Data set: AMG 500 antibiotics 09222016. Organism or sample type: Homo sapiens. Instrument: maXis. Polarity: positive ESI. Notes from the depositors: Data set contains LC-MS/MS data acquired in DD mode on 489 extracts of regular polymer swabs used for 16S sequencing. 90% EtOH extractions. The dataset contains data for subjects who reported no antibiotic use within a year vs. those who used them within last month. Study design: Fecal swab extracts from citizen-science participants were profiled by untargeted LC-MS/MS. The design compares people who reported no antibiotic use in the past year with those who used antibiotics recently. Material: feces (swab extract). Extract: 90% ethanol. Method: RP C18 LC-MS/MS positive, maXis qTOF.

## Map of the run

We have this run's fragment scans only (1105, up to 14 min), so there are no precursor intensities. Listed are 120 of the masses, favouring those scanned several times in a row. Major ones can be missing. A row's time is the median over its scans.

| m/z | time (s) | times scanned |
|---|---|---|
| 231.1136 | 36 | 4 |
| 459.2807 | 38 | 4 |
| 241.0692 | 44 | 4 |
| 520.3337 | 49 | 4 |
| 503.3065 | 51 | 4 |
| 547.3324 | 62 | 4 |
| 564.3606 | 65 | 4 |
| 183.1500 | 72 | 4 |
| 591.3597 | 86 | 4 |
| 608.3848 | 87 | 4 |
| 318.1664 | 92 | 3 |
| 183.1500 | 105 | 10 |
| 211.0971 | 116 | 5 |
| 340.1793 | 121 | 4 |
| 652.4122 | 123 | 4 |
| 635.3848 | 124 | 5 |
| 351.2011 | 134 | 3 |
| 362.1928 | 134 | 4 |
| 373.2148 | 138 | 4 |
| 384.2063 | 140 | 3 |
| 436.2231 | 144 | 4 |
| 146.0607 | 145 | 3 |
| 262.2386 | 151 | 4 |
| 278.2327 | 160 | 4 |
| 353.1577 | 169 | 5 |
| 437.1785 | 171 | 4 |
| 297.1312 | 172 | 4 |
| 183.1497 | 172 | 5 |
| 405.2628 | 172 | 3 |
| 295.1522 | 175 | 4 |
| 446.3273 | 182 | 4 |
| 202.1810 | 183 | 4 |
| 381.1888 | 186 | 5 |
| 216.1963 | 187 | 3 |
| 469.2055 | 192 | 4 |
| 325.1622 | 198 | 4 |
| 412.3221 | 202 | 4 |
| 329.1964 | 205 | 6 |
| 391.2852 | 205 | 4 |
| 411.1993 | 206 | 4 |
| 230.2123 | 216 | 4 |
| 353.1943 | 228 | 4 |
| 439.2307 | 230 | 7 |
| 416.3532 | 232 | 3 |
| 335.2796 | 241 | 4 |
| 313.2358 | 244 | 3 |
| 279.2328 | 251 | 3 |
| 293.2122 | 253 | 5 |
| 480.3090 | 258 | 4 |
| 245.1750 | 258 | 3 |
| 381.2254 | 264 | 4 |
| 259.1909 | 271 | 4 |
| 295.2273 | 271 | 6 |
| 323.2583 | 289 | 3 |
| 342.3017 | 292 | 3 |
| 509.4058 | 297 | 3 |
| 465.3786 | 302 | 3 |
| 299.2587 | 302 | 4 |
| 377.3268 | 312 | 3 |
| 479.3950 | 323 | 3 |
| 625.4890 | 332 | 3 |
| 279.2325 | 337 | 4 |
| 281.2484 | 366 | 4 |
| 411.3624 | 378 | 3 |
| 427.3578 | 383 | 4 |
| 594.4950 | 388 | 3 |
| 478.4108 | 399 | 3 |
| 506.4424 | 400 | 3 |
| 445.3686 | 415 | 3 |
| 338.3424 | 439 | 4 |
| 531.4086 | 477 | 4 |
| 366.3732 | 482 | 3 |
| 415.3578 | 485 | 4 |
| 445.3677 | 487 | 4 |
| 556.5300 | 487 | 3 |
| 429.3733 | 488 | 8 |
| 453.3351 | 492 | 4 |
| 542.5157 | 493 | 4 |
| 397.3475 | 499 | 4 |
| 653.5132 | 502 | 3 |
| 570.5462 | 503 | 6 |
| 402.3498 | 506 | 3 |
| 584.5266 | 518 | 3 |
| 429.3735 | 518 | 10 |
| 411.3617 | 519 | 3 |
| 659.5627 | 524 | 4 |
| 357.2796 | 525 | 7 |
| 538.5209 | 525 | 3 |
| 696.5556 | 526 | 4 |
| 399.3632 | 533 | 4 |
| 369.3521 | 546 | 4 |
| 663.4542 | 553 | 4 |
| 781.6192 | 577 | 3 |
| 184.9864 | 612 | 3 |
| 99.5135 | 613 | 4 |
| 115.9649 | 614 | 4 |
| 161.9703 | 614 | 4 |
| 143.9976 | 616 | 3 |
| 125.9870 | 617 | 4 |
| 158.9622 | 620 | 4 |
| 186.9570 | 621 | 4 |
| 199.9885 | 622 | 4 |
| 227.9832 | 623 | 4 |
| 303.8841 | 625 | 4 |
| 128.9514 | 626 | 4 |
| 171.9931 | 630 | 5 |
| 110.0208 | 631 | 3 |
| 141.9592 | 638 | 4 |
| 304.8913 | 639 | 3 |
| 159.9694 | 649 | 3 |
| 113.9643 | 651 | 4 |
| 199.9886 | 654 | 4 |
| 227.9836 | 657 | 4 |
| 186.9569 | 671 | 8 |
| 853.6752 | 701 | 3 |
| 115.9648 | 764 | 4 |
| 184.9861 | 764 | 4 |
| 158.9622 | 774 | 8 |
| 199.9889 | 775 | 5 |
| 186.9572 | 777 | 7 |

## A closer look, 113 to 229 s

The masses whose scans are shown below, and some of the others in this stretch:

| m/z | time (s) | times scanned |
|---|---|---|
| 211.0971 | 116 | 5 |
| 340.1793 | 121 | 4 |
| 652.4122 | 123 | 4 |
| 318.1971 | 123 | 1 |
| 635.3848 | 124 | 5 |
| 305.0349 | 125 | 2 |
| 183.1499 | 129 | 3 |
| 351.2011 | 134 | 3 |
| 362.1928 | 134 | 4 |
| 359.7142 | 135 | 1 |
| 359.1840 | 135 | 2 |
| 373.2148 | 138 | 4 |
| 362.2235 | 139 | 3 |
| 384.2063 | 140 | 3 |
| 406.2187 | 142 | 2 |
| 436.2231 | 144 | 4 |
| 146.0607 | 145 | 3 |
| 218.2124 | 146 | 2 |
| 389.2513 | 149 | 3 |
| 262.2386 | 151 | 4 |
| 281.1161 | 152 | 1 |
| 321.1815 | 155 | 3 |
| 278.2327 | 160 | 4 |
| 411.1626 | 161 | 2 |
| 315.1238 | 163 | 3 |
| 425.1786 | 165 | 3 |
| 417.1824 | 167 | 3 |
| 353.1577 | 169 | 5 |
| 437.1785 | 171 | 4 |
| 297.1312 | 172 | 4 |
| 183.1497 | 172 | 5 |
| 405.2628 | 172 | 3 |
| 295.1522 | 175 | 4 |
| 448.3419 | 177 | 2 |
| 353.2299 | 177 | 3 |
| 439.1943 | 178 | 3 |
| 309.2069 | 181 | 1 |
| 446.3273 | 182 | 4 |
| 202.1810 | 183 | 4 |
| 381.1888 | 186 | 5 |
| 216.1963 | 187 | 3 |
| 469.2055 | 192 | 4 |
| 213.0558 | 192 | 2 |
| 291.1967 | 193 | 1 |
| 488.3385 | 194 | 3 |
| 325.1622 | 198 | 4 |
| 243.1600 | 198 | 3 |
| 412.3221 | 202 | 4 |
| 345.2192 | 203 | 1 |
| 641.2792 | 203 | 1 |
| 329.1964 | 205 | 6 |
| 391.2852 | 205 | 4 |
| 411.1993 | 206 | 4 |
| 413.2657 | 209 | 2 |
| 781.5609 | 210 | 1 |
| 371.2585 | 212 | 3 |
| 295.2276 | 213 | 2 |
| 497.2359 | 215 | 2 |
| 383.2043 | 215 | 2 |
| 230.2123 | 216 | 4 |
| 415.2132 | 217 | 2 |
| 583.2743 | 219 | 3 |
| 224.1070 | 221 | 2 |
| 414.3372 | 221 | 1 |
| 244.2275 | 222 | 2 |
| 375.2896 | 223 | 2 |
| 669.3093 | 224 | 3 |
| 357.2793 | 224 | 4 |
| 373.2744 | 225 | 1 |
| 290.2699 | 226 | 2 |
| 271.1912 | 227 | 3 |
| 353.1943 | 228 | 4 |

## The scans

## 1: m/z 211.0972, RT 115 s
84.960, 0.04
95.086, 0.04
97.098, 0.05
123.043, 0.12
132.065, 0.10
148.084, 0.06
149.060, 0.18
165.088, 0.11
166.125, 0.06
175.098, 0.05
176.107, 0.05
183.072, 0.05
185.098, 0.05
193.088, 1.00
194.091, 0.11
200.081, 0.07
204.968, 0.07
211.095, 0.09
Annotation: The ion is C11H15O4+. This scan alone may not settle the call.

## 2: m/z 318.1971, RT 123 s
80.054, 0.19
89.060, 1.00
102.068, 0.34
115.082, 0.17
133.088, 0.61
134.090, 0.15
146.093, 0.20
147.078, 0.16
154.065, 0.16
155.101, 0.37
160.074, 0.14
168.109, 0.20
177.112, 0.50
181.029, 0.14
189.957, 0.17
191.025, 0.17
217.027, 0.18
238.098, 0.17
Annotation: Fragments with one fitting formula: 146.093 C5H12N3O2+, 89.060 C4H9O2+. Often a marker: 89.060 (polyethylene glycol unit); isomers are possible.

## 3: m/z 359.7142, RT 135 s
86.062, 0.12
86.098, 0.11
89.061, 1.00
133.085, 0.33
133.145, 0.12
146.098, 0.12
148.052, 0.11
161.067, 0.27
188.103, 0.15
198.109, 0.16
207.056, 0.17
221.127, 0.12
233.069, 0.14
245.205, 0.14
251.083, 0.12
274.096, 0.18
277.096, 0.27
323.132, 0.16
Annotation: Fragments with one fitting formula: 146.098 C10H12N+, 133.145 C5H17N4+, 89.061 C4H9O2+. Often a marker: 89.061 (polyethylene glycol unit); isomers are possible.

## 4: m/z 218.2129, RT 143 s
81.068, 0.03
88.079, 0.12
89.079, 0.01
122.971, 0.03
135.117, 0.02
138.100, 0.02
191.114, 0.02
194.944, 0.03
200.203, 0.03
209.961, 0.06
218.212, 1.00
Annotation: Tentative composition C12H28NO2+. This scan alone may not settle the call.

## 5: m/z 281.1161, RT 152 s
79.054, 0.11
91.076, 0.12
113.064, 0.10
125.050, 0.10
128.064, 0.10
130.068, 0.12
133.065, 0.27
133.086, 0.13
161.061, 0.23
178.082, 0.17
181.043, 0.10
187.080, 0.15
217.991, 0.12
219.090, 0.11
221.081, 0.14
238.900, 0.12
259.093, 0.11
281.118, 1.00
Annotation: Fragments with one fitting formula: 91.076 C4H11O2+.

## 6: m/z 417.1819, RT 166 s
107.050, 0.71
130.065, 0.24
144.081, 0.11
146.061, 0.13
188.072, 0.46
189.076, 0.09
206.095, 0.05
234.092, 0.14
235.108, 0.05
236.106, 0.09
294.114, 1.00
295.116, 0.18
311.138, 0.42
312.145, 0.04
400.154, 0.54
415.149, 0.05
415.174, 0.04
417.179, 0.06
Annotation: Likely formula C25H24N2O4 ([M+H]+, ion C25H25N2O4+). (p = 0.95).
Peak formulas, by exact mass:
- m/z 107.050 C7H7O+
- m/z 144.081 C10H10N+
- m/z 146.061 C9H8NO+
- m/z 188.072 C11H10NO2+
- m/z 234.092 C16H12NO+
- m/z 235.108 C12H15N2O3+
- m/z 294.114 C18H16NO3+
- m/z 417.179 C25H25N2O4+ (precursor)

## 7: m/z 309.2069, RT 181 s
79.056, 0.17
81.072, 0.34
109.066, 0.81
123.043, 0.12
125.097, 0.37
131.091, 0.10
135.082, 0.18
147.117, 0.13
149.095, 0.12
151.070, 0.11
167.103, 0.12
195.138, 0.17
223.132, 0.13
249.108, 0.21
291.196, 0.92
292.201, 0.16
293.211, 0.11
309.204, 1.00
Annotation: Fragments with one fitting formula: 135.082 C9H11O+.

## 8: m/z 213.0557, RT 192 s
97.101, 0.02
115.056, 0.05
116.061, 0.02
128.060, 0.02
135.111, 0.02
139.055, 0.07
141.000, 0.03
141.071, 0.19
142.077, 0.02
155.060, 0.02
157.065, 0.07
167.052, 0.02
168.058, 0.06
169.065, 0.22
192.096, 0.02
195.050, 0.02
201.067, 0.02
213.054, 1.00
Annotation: Fragments with one fitting formula: 141.071 C11H9+.

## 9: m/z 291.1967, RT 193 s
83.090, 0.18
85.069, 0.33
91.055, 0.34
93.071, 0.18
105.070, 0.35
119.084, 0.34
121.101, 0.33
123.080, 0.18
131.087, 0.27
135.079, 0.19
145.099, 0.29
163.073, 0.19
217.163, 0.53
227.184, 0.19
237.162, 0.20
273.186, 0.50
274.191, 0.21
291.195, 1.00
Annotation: Losses from the precursor: H2O to 273.186. Fragments with one fitting formula: 121.101 C9H13+, 105.070 C8H9+, 93.071 C7H9+, 91.055 C7H7+. Often a marker: 91.055 (benzyl or tropylium); isomers are possible.

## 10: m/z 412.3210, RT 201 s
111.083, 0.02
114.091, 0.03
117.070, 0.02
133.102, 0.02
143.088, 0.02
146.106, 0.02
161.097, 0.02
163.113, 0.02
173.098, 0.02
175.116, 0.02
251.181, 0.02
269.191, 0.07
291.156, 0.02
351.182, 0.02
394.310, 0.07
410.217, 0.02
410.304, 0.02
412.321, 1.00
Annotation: The ion is C27H42NO2+.

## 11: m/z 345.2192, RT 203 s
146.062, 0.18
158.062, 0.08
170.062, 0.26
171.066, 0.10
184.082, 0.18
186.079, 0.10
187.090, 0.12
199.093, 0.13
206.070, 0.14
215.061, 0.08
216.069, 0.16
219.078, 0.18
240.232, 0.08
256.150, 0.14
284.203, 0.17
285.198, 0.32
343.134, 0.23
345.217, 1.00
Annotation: Tentative composition C20H29N2O3+. This scan alone may not settle the call.

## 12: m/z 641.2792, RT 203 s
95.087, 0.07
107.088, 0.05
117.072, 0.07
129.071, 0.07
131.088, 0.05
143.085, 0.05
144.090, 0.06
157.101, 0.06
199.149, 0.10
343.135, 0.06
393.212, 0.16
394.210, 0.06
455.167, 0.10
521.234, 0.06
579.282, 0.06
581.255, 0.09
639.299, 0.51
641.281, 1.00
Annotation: Fragments with one fitting formula: 129.071 C10H9+, 95.087 C7H11+.

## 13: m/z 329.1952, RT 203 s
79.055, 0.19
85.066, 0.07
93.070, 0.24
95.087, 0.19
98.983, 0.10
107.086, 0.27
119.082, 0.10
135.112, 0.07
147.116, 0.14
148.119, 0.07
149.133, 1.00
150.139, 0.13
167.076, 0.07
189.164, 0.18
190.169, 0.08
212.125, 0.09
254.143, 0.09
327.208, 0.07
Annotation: Tentative composition C17H29O6+. (p = 0.53).
Peak formulas, by exact mass:
- m/z 79.055 C6H7+
- m/z 93.070 C7H9+
- m/z 95.087 C7H11+
- m/z 107.086 C8H11+
- m/z 149.133 C11H17+
- m/z 189.164 C14H21+

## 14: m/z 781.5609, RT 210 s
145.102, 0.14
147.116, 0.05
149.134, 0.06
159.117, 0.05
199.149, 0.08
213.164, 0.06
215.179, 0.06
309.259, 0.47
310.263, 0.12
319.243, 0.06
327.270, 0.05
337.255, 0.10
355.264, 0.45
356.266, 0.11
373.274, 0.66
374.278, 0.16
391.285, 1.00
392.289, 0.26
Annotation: The ion is C48H77O8+. (p = 1.00). Likely class: Steroids and steroid derivatives.
Peak formulas, by exact mass:
- m/z 145.102 C11H13+
- m/z 149.134 C11H17+
- m/z 159.117 C12H15+
- m/z 199.149 C15H19+
- m/z 213.164 C16H21+
- m/z 309.259 C23H33+
- m/z 319.243 C24H31+
- m/z 327.270 C23H35O+
- m/z 337.255 C24H33O+
- m/z 355.264 C24H35O2+
- m/z 373.274 C24H37O3+
- m/z 391.285 C24H39O4+

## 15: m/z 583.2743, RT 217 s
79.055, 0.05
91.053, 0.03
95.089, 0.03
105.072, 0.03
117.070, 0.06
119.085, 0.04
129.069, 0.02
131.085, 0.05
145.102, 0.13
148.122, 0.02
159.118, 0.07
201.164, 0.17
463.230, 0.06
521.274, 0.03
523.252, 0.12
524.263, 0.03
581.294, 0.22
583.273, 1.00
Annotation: Tentative composition C27H44NaO12+. This scan alone may not settle the call. (p = 0.77).
Peak formulas, by exact mass:
- m/z 79.055 C6H7+
- m/z 117.070 C9H9+
- m/z 145.102 C11H13+
- m/z 159.118 C12H15+
- m/z 201.164 C15H21+
- m/z 521.274 C26H42NaO9+
- m/z 523.252 C25H40NaO10+
- m/z 583.273 C27H44NaO12+ (precursor)

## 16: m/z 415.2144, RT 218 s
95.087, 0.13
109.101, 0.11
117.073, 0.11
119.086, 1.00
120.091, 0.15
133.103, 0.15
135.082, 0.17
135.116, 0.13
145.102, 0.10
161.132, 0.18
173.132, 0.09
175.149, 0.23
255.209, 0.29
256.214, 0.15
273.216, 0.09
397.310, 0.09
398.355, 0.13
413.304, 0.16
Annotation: Fragments with one fitting formula: 145.102 C11H13+, 135.082 C9H11O+, 119.086 C9H11+.

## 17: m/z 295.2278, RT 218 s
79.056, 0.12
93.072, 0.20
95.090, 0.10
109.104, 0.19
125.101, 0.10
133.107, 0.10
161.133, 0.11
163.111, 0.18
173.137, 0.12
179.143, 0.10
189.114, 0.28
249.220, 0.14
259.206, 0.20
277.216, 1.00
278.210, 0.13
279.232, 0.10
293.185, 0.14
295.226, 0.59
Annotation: Fragments with one fitting formula: 161.133 C12H17+.

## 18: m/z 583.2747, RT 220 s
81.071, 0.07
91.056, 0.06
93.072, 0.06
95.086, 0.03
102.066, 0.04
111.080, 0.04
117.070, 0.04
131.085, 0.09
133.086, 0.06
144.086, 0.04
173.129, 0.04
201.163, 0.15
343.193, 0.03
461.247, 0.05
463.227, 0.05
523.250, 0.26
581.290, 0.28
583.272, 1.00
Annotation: Fragments with one fitting formula: 102.066 C3H8N3O+, 95.086 C7H11+, 81.071 C6H9+.

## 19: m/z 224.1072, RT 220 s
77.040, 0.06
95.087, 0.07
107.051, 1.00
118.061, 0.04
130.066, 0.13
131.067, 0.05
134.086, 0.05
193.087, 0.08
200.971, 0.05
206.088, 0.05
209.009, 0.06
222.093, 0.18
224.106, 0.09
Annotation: Tentative composition C15H14NO+. This scan alone may not settle the call. Some main peaks are unassigned, so the spectrum may be mixed.

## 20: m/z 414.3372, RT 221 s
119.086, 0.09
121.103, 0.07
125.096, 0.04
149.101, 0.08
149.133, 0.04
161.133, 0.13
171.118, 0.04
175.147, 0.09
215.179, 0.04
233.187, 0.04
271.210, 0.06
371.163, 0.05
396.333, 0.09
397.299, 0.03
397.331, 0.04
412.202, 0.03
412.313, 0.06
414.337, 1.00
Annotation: The ion is C27H44NO2+.

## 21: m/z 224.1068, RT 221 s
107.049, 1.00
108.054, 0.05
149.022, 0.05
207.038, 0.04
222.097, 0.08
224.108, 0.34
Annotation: Tentative composition C15H14NO+. (p = 0.88).
Peak formulas, by exact mass:
- m/z 107.049 C7H7O+
- m/z 224.108 C15H14NO+ (precursor)

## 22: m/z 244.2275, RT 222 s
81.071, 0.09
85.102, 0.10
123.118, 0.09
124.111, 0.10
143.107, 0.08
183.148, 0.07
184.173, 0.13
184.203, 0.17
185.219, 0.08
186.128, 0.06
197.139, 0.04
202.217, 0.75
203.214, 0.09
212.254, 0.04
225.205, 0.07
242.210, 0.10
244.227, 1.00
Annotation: Tentative composition C14H30NO2+.

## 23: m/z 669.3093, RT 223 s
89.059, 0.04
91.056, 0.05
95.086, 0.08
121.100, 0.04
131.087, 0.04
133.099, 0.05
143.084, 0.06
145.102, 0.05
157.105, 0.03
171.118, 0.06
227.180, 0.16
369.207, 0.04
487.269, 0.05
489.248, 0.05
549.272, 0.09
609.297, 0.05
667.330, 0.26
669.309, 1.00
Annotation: Tentative composition C31H50NaO14+. This scan alone may not settle the call. (p = 0.70).
Peak formulas, by exact mass:
- m/z 89.059 C4H9O2+
- m/z 95.086 C7H11+
- m/z 131.087 C10H11+
- m/z 145.102 C11H13+
- m/z 171.118 C13H15+
- m/z 227.180 C17H23+
- m/z 369.207 C21H30NaO4+
- m/z 487.269 C26H40NaO7+
- m/z 489.248 C25H38NaO8+
- m/z 669.309 C31H50NaO14+ (precursor)

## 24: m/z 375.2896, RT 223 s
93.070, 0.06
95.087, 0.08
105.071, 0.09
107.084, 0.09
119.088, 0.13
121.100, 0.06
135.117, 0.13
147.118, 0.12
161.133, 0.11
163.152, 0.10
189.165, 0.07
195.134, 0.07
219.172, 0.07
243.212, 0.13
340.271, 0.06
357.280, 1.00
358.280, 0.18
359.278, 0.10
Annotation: The ion is C24H39O3+. (p = 1.00). Likely class: Steroids and steroid derivatives.
Peak formulas, by exact mass:
- m/z 93.070 C7H9+
- m/z 95.087 C7H11+
- m/z 105.071 C8H9+
- m/z 135.117 C10H15+
- m/z 147.118 C11H15+
- m/z 161.133 C12H17+
- m/z 189.165 C14H21+
- m/z 243.212 C18H27+
- m/z 357.280 C24H37O2+

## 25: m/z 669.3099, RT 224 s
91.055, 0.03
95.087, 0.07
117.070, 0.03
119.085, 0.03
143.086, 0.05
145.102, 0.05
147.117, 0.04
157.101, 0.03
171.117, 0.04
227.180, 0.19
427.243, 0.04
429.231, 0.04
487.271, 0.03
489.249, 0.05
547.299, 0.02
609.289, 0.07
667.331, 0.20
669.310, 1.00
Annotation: Tentative composition C31H50NaO14+. This scan alone may not settle the call. (p = 0.70).
Peak formulas, by exact mass:
- m/z 91.055 C7H7+
- m/z 95.087 C7H11+
- m/z 117.070 C9H9+
- m/z 119.085 C9H11+
- m/z 143.086 C11H11+
- m/z 145.102 C11H13+
- m/z 147.117 C11H15+
- m/z 171.117 C13H15+
- m/z 227.180 C17H23+
- m/z 489.249 C25H38NaO8+
- m/z 547.299 C23H47O14+
- m/z 609.289 C29H46NaO12+
- m/z 669.310 C31H50NaO14+ (precursor)

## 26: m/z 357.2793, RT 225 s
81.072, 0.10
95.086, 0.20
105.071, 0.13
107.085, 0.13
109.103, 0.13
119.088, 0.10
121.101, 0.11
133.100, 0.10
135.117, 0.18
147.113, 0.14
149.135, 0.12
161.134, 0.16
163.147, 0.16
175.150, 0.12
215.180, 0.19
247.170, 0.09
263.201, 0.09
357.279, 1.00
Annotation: Fragments with one fitting formula: 161.134 C12H17+, 147.113 C6H15N2O2+, 105.071 C8H9+, 95.086 C7H11+.

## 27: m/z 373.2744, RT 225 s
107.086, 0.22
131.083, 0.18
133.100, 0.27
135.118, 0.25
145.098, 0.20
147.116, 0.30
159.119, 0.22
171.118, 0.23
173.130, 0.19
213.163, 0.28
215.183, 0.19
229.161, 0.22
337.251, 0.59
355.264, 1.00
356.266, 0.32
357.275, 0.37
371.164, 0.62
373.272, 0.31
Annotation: The ion is C24H37O3+.

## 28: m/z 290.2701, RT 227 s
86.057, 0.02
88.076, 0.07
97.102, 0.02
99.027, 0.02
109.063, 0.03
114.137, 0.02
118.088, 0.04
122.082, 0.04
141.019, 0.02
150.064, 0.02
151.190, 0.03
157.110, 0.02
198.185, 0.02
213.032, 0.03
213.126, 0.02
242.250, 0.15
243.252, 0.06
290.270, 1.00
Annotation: The ion is C16H36NO3+. This scan alone may not settle the call.

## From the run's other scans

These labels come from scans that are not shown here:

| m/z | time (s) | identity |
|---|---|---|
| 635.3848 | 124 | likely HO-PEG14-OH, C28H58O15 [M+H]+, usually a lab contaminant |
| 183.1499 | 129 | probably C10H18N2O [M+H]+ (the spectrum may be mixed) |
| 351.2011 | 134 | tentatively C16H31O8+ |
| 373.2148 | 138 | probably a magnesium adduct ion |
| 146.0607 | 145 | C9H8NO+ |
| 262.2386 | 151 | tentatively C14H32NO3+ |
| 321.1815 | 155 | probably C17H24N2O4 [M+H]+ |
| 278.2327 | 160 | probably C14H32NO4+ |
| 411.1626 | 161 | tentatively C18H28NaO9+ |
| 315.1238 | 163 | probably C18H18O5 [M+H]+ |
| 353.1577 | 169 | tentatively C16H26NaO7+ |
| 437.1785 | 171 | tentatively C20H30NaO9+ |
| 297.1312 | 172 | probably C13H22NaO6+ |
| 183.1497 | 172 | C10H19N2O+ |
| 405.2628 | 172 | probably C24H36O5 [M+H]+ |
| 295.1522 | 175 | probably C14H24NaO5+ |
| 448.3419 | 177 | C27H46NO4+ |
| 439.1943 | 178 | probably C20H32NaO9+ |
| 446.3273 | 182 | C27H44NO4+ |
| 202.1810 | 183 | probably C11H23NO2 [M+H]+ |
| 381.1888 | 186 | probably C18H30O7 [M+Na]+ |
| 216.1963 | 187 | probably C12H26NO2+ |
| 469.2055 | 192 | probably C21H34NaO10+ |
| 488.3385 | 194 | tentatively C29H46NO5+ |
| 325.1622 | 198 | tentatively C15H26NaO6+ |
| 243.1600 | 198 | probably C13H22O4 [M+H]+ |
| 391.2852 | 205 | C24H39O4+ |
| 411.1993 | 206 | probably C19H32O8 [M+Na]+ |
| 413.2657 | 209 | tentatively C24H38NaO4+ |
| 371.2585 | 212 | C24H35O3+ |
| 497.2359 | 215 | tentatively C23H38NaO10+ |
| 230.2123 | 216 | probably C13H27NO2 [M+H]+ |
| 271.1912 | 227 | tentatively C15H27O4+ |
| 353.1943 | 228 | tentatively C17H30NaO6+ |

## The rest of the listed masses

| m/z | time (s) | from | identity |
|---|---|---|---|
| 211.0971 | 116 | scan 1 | probably C11H15O4+ |
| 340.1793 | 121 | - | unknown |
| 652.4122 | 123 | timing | probably [M+NH4]+ of the molecule that gives 635.3848 (likely HO-PEG14-OH), usually a lab contaminant |
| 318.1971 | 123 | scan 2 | unknown |
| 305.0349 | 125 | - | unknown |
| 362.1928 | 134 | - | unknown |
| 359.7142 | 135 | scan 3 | unknown |
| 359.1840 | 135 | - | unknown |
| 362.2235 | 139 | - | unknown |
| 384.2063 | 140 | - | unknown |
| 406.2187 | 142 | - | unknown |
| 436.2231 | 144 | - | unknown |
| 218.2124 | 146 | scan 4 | tentatively C12H28NO2+ |
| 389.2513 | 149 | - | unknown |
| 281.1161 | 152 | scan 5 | unknown |
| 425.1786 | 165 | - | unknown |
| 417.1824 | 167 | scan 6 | probably C25H24N2O4 [M+H]+ |
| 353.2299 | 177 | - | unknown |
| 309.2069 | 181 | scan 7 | unknown |
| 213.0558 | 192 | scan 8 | unknown |
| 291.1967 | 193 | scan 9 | unknown |
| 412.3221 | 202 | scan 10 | probably C27H42NO2+ |
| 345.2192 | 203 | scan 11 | tentatively C20H29N2O3+ |
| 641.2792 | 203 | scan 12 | unknown |
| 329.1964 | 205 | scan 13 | tentatively C17H29O6+ |
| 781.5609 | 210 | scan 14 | C48H77O8+ |
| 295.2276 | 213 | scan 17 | unknown |
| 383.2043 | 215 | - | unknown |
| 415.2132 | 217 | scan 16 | unknown |
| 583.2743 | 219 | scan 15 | tentatively C27H44NaO12+ |
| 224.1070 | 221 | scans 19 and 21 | tentatively C15H14NO+ (the spectrum may be mixed) |
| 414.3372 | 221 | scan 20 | probably C27H44NO2+ |
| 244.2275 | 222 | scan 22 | tentatively C14H30NO2+ |
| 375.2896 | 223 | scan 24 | C24H39O3+ |
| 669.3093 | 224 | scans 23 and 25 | tentatively C31H50NaO14+ |
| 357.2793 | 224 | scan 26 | unknown |
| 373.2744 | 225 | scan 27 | probably C24H37O3+ |
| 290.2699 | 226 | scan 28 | probably C16H36NO3+ |

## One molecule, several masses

- At 124 s, 2 masses probably come from one molecule, likely HO-PEG14-OH (C28H58O15), usually a lab contaminant: 635.3848 [M+H]+ and 652.4122 [M+NH4]+.